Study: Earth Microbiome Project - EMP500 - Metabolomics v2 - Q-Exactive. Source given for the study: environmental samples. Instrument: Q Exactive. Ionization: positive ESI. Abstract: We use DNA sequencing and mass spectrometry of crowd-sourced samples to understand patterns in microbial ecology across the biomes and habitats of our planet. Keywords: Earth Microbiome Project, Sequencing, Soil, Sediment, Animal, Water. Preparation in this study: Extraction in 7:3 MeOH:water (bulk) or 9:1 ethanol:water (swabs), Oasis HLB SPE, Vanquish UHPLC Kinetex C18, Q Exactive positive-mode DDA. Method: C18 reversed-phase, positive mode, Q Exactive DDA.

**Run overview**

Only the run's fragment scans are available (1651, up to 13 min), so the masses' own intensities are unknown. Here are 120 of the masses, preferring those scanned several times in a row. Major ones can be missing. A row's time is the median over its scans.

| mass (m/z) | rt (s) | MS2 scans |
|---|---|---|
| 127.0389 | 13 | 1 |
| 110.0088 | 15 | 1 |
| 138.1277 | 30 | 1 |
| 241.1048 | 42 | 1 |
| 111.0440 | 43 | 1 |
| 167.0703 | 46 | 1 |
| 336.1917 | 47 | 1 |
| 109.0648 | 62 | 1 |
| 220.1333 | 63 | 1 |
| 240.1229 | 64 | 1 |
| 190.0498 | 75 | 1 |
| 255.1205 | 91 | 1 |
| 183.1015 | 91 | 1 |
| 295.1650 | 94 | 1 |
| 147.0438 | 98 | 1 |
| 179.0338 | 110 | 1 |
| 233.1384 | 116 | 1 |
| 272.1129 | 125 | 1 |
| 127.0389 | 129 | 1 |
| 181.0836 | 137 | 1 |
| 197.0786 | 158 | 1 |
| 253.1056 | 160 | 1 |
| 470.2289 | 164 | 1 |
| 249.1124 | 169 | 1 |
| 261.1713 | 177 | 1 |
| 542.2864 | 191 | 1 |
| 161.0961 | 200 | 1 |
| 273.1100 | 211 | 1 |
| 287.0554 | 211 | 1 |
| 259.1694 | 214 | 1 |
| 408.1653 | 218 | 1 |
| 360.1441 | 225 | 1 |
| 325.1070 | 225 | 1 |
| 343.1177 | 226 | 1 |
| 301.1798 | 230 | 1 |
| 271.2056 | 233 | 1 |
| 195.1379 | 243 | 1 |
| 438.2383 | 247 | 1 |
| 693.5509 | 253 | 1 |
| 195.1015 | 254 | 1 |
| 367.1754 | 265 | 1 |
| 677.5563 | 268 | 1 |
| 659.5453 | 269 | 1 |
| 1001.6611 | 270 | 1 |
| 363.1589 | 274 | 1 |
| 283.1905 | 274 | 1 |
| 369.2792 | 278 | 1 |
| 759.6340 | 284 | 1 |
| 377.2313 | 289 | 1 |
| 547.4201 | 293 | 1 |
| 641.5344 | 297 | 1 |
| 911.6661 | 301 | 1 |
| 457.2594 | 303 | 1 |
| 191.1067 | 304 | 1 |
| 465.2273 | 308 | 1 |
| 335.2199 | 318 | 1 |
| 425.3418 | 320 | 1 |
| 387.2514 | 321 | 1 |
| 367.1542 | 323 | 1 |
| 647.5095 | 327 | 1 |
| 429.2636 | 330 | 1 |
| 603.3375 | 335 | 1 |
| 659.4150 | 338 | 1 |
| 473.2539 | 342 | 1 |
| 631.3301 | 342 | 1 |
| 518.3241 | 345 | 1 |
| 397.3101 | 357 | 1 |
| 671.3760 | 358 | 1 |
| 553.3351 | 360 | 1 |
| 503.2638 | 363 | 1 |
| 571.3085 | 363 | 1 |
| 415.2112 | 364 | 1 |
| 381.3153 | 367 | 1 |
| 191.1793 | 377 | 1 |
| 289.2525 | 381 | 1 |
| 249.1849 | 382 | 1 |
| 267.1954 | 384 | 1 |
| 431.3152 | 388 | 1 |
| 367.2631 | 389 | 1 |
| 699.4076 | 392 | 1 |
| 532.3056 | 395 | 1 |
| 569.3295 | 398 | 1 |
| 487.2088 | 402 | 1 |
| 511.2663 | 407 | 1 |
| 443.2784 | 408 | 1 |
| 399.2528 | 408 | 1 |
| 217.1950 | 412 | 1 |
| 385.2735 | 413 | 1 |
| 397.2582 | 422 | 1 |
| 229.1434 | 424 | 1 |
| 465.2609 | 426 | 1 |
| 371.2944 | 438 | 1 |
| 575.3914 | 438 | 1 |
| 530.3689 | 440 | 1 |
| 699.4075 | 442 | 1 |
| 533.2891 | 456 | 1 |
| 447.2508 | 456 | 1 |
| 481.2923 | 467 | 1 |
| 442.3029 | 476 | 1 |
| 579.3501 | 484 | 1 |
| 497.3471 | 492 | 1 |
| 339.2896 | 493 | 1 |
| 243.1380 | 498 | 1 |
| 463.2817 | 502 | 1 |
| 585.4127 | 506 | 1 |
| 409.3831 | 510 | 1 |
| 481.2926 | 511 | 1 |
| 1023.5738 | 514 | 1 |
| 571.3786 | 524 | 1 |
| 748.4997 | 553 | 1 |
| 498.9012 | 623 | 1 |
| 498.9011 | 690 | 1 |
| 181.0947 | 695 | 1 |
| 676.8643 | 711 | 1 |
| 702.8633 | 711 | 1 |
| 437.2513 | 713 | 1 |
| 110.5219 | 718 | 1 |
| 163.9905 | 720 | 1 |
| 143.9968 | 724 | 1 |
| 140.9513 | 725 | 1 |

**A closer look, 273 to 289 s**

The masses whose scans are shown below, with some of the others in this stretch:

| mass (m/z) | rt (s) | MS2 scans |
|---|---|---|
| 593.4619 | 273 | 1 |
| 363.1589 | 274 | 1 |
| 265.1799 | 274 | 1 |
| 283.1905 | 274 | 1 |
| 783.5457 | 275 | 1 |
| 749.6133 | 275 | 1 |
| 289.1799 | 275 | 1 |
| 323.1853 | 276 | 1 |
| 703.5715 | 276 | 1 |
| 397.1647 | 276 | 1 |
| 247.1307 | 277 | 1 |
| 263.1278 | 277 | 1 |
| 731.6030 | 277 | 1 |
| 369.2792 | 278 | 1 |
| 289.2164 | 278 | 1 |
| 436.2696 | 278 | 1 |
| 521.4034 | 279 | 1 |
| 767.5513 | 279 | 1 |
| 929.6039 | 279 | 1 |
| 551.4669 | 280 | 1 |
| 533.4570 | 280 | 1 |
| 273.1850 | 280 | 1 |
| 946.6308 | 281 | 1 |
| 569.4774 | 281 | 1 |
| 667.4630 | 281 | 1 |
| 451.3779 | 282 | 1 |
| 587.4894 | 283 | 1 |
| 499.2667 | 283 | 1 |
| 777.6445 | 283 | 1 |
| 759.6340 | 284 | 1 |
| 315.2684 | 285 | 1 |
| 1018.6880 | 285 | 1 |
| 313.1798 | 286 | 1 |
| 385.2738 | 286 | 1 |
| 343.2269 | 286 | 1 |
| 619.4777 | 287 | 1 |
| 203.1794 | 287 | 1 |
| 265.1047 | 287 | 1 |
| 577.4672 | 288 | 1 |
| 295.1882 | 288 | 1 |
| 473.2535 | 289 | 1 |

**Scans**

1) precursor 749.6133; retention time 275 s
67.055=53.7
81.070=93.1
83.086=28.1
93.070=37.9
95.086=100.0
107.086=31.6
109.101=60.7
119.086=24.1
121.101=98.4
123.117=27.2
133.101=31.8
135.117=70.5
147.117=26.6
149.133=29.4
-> Formula candidates: C42H85O10+, score 0.69. If right, neutral C42H84O10, [M+H]+. Assuming C42H85O10+: fragment formulas: 149.133 C11H17+, 147.117 C11H15+, 123.117 C9H15+, 119.086 C9H11+, 109.101 C8H13+, 107.086 C8H11+, 95.086 C7H11+, 93.070 C7H9+, 83.086 C6H11+, 81.070 C6H9+, 67.055 C5H7+.

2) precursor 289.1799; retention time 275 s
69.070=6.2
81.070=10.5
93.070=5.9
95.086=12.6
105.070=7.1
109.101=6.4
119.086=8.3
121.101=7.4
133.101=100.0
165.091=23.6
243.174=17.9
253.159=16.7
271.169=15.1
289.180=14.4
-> Composition C18H25O3+; not identified further. Estimated probability 0.98.
Candidates for C18H24O3 [M+H]+, with the chance of each:
Cc1cc(C)c(CC(=O)C2CCCCC2C(=O)O)c(C)c1 0.08
CC12CCCC1=C1OC(=O)C3CC(=O)CCC3(C)C1CC2 0.04
something else 0.88
Peaks:
69.070 C5H9+
81.070 C6H9+
93.070 C7H9+
95.086 C7H11+
105.070 C8H9+
109.101 C8H13+
119.086 C9H11+
165.091 C10H13O2+
243.174 C17H23O+
253.159 C18H21O+
271.169 C18H23O2+
289.180 C18H25O3+ precursor

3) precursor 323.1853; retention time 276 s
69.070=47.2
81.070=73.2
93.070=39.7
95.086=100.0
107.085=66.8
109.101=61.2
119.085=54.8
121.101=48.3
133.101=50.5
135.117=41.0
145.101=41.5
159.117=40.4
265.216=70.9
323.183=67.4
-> Composition C18H27O5+; not identified further. Estimated probability 0.91.
Peaks:
69.070 C5H9+
81.070 C6H9+
93.070 C7H9+
95.086 C7H11+
107.085 C8H11+
109.101 C8H13+
119.085 C9H11+
323.183 C18H27O5+ precursor

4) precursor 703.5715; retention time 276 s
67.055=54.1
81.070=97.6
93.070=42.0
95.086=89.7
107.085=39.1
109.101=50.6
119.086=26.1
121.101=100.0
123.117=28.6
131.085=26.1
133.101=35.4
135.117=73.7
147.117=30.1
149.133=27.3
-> Formula candidates: C40H79O9+, score 0.88. If right, neutral C40H78O9, [M+H]+. Assuming C40H79O9+: fragments: 149.133 C11H17+, 147.117 C11H15+, 131.085 C10H11+, 123.117 C9H15+, 119.086 C9H11+, 109.101 C8H13+, 107.085 C8H11+, 95.086 C7H11+, 93.070 C7H9+, 81.070 C6H9+, 67.055 C5H7+.

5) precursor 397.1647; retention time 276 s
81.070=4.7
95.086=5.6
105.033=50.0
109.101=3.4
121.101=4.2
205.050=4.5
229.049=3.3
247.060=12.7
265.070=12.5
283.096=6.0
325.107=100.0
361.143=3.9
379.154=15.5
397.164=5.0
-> Composition C23H25O6+; not identified further. Estimated probability 0.99.
Peaks:
81.070 C6H9+
95.086 C7H11+
105.033 C7H5O+
205.050 C11H9O4+
247.060 C13H11O5+
265.070 C13H13O6+
283.096 C17H15O4+
325.107 C19H17O5+
379.154 C23H23O5+
397.164 C23H25O6+ precursor

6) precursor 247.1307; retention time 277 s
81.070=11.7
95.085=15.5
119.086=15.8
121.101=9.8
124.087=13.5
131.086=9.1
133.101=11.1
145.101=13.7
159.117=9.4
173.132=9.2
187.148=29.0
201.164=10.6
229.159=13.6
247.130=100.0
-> Composition C13H20NaO3+; not identified further. This ion alone may not settle the call. Estimated probability 0.94.
Peaks:
81.070 C6H9+
95.085 C7H11+
119.086 C9H11+
131.086 C10H11+
173.132 C13H17+
247.130 C13H20NaO3+ precursor

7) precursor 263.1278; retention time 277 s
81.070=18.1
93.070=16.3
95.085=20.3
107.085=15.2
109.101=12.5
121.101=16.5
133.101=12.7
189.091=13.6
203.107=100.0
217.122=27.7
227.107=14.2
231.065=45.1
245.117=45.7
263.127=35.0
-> Composition C15H19O4+; not identified further. Estimated probability 1.00.
Peaks:
81.070 C6H9+
93.070 C7H9+
95.085 C7H11+
107.085 C8H11+
109.101 C8H13+
189.091 C12H13O2+
203.107 C13H15O2+
217.122 C14H17O2+
227.107 C15H15O2+
245.117 C15H17O3+
263.127 C15H19O4+ precursor

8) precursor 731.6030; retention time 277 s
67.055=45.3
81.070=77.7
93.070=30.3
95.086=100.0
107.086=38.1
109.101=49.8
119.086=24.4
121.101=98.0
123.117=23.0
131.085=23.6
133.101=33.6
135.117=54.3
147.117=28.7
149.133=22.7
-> Formula candidates: C42H83O9+, score 0.79. If right, neutral C42H82O9, [M+H]+. Assuming C42H83O9+: fragments: 149.133 C11H17+, 147.117 C11H15+, 131.085 C10H11+, 123.117 C9H15+, 119.086 C9H11+, 109.101 C8H13+, 107.086 C8H11+, 95.086 C7H11+, 93.070 C7H9+, 81.070 C6H9+, 67.055 C5H7+.

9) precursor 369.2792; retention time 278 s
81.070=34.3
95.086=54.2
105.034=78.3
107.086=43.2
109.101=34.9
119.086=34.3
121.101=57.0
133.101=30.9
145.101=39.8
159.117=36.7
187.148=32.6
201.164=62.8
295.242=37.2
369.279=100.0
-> Composition C25H37O2+; not identified further. Estimated probability 1.00.
Peaks:
81.070 C6H9+
95.086 C7H11+
105.034 C7H5O+
107.086 C8H11+
109.101 C8H13+
119.086 C9H11+
187.148 C14H19+
201.164 C15H21+
295.242 C22H31+
369.279 C25H37O2+ precursor

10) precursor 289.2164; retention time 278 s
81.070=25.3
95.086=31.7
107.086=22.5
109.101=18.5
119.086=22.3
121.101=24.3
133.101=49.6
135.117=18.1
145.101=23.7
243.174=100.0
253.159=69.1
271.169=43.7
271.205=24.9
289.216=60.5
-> Composition C19H29O2+; not identified further. Estimated probability 1.00.
Peaks:
81.070 C6H9+
95.086 C7H11+
107.086 C8H11+
109.101 C8H13+
119.086 C9H11+
243.174 C17H23O+
271.205 C19H27O+
289.216 C19H29O2+ precursor

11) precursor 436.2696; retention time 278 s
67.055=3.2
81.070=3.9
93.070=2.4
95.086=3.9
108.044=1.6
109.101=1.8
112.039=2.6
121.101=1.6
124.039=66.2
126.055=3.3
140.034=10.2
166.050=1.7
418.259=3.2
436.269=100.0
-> Best ion formula, uncertain: C24H38NO6+. This ion alone may not settle the call. Estimated probability 0.70.
Peaks:
67.055 C5H7+
81.070 C6H9+
95.086 C7H11+
124.039 C6H6NO2+
126.055 C6H8NO2+
140.034 C6H6NO3+
418.259 C24H36NO5+
436.269 C24H38NO6+ precursor

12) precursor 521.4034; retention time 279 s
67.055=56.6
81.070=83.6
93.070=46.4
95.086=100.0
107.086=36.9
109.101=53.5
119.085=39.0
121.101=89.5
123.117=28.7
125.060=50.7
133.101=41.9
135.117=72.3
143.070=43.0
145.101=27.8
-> Small ions: 143.070 C7H11O3+, 125.060 C7H9O2+, 123.117 C9H15+, 119.085 C9H11+, 109.101 C8H13+, 107.086 C8H11+, 95.086 C7H11+, 93.070 C7H9+, 81.070 C6H9+, 67.055 C5H7+. Formula candidates: C28H57O8+, score 0.26.

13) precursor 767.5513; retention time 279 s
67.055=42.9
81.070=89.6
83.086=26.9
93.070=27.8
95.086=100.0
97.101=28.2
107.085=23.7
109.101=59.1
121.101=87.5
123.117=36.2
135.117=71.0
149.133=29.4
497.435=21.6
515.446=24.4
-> Small ions: 149.133 C11H17+, 123.117 C9H15+, 109.101 C8H13+, 107.085 C8H11+, 97.101 C7H13+, 95.086 C7H11+, 93.070 C7H9+, 83.086 C6H11+, 81.070 C6H9+, 67.055 C5H7+.

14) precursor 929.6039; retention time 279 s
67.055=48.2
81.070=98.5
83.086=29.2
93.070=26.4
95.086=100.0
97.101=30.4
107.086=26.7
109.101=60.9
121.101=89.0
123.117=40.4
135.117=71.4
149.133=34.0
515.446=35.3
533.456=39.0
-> Small ions: 149.133 C11H17+, 123.117 C9H15+, 109.101 C8H13+, 107.086 C8H11+, 97.101 C7H13+, 95.086 C7H11+, 93.070 C7H9+, 83.086 C6H11+, 81.070 C6H9+, 67.055 C5H7+.

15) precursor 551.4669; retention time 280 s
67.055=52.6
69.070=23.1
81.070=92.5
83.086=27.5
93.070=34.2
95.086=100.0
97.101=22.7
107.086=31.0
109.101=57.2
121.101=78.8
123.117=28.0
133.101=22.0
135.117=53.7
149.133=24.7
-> Best ion formula, uncertain: C34H63O5+. Estimated probability 0.69.
Peaks:
67.055 C5H7+
69.070 C5H9+
81.070 C6H9+
83.086 C6H11+
93.070 C7H9+
95.086 C7H11+
97.101 C7H13+
107.086 C8H11+
109.101 C8H13+
123.117 C9H15+
149.133 C11H17+

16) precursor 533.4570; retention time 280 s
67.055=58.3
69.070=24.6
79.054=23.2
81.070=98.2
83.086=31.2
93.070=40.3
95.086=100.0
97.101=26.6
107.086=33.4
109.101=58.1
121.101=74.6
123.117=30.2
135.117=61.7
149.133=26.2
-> Best ion formula, uncertain: C34H61O4+. Estimated probability 0.58.
Peaks:
67.055 C5H7+
69.070 C5H9+
79.054 C6H7+
81.070 C6H9+
83.086 C6H11+
93.070 C7H9+
95.086 C7H11+
97.101 C7H13+
107.086 C8H11+
109.101 C8H13+
123.117 C9H15+
149.133 C11H17+

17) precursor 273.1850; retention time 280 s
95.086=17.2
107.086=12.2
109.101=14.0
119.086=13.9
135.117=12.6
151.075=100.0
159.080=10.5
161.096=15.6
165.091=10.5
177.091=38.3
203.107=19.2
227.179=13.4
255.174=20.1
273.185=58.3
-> Composition C18H25O2+; not identified further. Estimated probability 1.00.
Peaks:
95.086 C7H11+
107.086 C8H11+
109.101 C8H13+
119.086 C9H11+
151.075 C9H11O2+
159.080 C11H11O+
161.096 C11H13O+
165.091 C10H13O2+
177.091 C11H13O2+
203.107 C13H15O2+
227.179 C17H23+
255.174 C18H23O+
273.185 C18H25O2+ precursor

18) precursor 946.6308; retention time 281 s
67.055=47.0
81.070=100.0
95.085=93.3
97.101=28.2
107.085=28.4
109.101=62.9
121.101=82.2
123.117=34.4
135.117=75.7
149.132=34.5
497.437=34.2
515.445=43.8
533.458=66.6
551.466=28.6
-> Small ions: 149.132 C11H17+, 123.117 C9H15+, 109.101 C8H13+, 107.085 C8H11+, 97.101 C7H13+, 95.085 C7H11+, 81.070 C6H9+, 67.055 C5H7+.

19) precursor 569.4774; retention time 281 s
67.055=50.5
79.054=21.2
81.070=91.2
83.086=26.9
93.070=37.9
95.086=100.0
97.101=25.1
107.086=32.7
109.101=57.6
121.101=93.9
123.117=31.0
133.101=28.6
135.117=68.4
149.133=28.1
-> C34H65O6+ fits the precursor's mass; [M+H]+ of C34H64O6. Structure not assigned.
Peaks:
67.055 C5H7+
79.054 C6H7+
81.070 C6H9+
83.086 C6H11+
93.070 C7H9+
95.086 C7H11+
97.101 C7H13+
107.086 C8H11+
109.101 C8H13+
123.117 C9H15+
149.133 C11H17+

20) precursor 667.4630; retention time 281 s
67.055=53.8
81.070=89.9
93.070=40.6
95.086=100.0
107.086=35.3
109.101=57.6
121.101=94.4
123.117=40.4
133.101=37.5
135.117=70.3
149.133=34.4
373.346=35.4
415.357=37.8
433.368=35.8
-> Small ions: 149.133 C11H17+, 123.117 C9H15+, 109.101 C8H13+, 107.086 C8H11+, 95.086 C7H11+, 93.070 C7H9+, 81.070 C6H9+, 67.055 C5H7+. Formula candidates: C35H63N4O8+, score 0.25.

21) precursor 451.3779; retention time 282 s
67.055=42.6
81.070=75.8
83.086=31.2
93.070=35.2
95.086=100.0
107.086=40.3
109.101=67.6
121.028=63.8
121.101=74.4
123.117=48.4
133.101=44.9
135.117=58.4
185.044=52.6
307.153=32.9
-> Composition C28H51O4+; not identified further. Estimated probability 0.99.
Peaks:
67.055 C5H7+
81.070 C6H9+
83.086 C6H11+
93.070 C7H9+
95.086 C7H11+
107.086 C8H11+
109.101 C8H13+
121.028 C7H5O2+
123.117 C9H15+

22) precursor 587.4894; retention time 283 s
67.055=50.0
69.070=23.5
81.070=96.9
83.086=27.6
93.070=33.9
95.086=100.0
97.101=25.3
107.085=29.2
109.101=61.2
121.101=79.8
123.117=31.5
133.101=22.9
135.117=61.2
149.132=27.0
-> Best ion formula, uncertain: C34H67O7+. This ion alone may not settle the call. Estimated probability 0.59.
Peaks:
67.055 C5H7+
69.070 C5H9+
81.070 C6H9+
83.086 C6H11+
93.070 C7H9+
95.086 C7H11+
97.101 C7H13+
107.085 C8H11+
109.101 C8H13+
123.117 C9H15+
149.132 C11H17+

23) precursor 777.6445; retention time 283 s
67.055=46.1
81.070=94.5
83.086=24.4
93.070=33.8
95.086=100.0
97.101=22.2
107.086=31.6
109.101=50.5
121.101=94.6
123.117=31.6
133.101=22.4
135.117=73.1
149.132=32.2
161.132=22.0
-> Small ions: 161.132 C12H17+, 149.132 C11H17+, 123.117 C9H15+, 109.101 C8H13+, 107.086 C8H11+, 97.101 C7H13+, 95.086 C7H11+, 93.070 C7H9+, 83.086 C6H11+, 81.070 C6H9+, 67.055 C5H7+.

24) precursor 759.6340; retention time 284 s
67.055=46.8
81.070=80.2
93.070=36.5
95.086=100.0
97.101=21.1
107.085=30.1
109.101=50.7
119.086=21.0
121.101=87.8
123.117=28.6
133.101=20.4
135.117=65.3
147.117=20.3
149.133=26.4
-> Formula candidates: C44H87O9+, score 0.86. If right, neutral C44H86O9, [M+H]+. Assuming C44H87O9+: fragment formulas: 149.133 C11H17+, 147.117 C11H15+, 123.117 C9H15+, 119.086 C9H11+, 109.101 C8H13+, 107.085 C8H11+, 97.101 C7H13+, 95.086 C7H11+, 93.070 C7H9+, 81.070 C6H9+, 67.055 C5H7+.

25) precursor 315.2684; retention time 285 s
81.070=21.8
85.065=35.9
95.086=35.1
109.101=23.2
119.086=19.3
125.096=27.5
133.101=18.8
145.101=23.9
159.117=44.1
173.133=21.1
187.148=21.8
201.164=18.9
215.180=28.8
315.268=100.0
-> Composition C22H35O+; not identified further. Estimated probability 1.00.
Peaks:
81.070 C6H9+
85.065 C5H9O+
95.086 C7H11+
109.101 C8H13+
119.086 C9H11+
125.096 C8H13O+
173.133 C13H17+
187.148 C14H19+
201.164 C15H21+
215.180 C16H23+
315.268 C22H35O+ precursor

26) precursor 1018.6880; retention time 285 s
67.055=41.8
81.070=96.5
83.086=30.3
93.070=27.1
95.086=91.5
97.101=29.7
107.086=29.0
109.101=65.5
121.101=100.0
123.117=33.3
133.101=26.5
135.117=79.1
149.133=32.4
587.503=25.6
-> Small ions: 149.133 C11H17+, 123.117 C9H15+, 109.101 C8H13+, 107.086 C8H11+, 97.101 C7H13+, 95.086 C7H11+, 93.070 C7H9+, 83.086 C6H11+, 81.070 C6H9+, 67.055 C5H7+.

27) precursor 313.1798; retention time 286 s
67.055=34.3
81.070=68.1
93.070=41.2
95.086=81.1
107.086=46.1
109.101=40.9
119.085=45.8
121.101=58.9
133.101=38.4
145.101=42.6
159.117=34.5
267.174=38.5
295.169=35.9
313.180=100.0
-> Composition C20H25O3+; not identified further. Estimated probability 1.00.
Peaks:
67.055 C5H7+
81.070 C6H9+
93.070 C7H9+
95.086 C7H11+
107.086 C8H11+
109.101 C8H13+
119.085 C9H11+
267.174 C19H23O+
295.169 C20H23O2+
313.180 C20H25O3+ precursor

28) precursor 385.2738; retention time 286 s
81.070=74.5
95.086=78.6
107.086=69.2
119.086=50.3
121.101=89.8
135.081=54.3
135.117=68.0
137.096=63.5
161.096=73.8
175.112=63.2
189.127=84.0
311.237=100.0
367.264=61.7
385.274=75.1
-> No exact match. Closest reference: a known compound, CC(C(=O)O)C1CCC2(C)C3C(=O)C=C4C(CCC(=O)C4(C)C)C3(C)CCC12C ([M+H]+ 401.2686), shifted by -15.9949 (-O). (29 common, 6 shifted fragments) Formula C25H36O3, [M+H]+. Most simply one oxygen fewer (a deoxy form), position undetermined. The link is tentative.
Peaks:
81.070 C6H9+
95.086 C7H11+
107.086 C8H11+
119.086 C9H11+
135.081 C9H11O+
137.096 C9H13O+
161.096 C11H13O+
175.112 C12H15O+
189.127 C13H17O+
311.237 C22H31O+
367.264 C25H35O2+
385.274 C25H37O3+ precursor

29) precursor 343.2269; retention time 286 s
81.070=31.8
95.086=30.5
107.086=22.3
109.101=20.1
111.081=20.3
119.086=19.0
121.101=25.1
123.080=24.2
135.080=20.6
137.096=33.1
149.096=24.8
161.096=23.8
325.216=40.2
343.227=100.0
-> Composition C22H31O3+; not identified further. Estimated probability 1.00.
Peaks:
81.070 C6H9+
95.086 C7H11+
107.086 C8H11+
109.101 C8H13+
111.081 C7H11O+
119.086 C9H11+
123.080 C8H11O+
135.080 C9H11O+
137.096 C9H13O+
149.096 C10H13O+
161.096 C11H13O+
325.216 C22H29O2+
343.227 C22H31O3+ precursor

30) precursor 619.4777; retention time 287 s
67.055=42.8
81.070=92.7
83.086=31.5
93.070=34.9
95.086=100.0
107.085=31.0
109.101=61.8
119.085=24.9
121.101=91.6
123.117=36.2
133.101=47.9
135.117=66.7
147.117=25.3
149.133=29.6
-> Formula candidates: C34H67O9+, score 0.84. If right, neutral C34H66O9, [M+H]+. Assuming C34H67O9+: fragments: 149.133 C11H17+, 147.117 C11H15+, 123.117 C9H15+, 119.085 C9H11+, 109.101 C8H13+, 107.085 C8H11+, 95.086 C7H11+, 93.070 C7H9+, 83.086 C6H11+, 81.070 C6H9+, 67.055 C5H7+.

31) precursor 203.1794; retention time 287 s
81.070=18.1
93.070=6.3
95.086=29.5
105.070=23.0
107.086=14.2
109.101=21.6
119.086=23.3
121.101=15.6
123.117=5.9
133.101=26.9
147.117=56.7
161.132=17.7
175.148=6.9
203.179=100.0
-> Composition C15H23+; not identified further. Estimated probability 1.00.
Peaks:
81.070 C6H9+
93.070 C7H9+
95.086 C7H11+
105.070 C8H9+
107.086 C8H11+
109.101 C8H13+
119.086 C9H11+
123.117 C9H15+
147.117 C11H15+
161.132 C12H17+
175.148 C13H19+
203.179 C15H23+ precursor

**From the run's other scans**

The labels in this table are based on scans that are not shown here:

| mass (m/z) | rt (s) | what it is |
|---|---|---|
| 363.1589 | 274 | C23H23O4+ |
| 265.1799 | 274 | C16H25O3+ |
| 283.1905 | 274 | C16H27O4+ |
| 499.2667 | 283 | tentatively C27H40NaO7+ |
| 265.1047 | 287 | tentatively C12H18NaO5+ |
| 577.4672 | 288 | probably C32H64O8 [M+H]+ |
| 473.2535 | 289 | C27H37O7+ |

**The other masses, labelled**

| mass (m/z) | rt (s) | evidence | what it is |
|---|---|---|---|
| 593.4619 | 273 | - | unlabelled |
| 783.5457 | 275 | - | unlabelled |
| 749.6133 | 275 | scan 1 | unlabelled |
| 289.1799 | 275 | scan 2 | C18H25O3+ |
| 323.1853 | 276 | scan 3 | C18H27O5+ |
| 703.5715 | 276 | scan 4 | unlabelled |
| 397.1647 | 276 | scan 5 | C23H25O6+ |
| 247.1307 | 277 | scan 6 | probably C13H20NaO3+ |
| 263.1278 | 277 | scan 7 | C15H19O4+ |
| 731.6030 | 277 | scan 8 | unlabelled |
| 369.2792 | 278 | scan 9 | C25H37O2+ |
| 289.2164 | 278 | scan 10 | C19H29O2+ |
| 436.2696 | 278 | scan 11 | tentatively C24H38NO6+ |
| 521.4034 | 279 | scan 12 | unlabelled |
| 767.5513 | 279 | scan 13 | unlabelled |
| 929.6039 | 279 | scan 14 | unlabelled |
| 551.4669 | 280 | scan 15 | tentatively C34H63O5+ |
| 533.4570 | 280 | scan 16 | tentatively C34H61O4+ |
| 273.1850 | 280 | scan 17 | C18H25O2+ |
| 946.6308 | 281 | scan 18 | unlabelled |
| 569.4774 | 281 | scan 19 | probably C34H64O6 [M+H]+ |
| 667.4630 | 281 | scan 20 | unlabelled |
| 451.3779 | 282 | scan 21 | C28H51O4+ |
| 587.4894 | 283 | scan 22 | tentatively C34H67O7+ |
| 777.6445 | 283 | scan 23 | unlabelled |
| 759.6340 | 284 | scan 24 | unlabelled |
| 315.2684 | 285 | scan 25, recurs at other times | C22H35O+ (perhaps background, or a peak's tail) |
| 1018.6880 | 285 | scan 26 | unlabelled |
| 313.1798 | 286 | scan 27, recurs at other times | C20H25O3+ (perhaps background, or a peak's tail) |
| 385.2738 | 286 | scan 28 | probably C25H36O3 [M+H]+ |
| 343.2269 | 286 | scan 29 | C22H31O3+ |
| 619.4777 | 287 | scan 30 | unlabelled |
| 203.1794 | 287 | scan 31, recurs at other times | C15H23+ (perhaps background, or a peak's tail) |
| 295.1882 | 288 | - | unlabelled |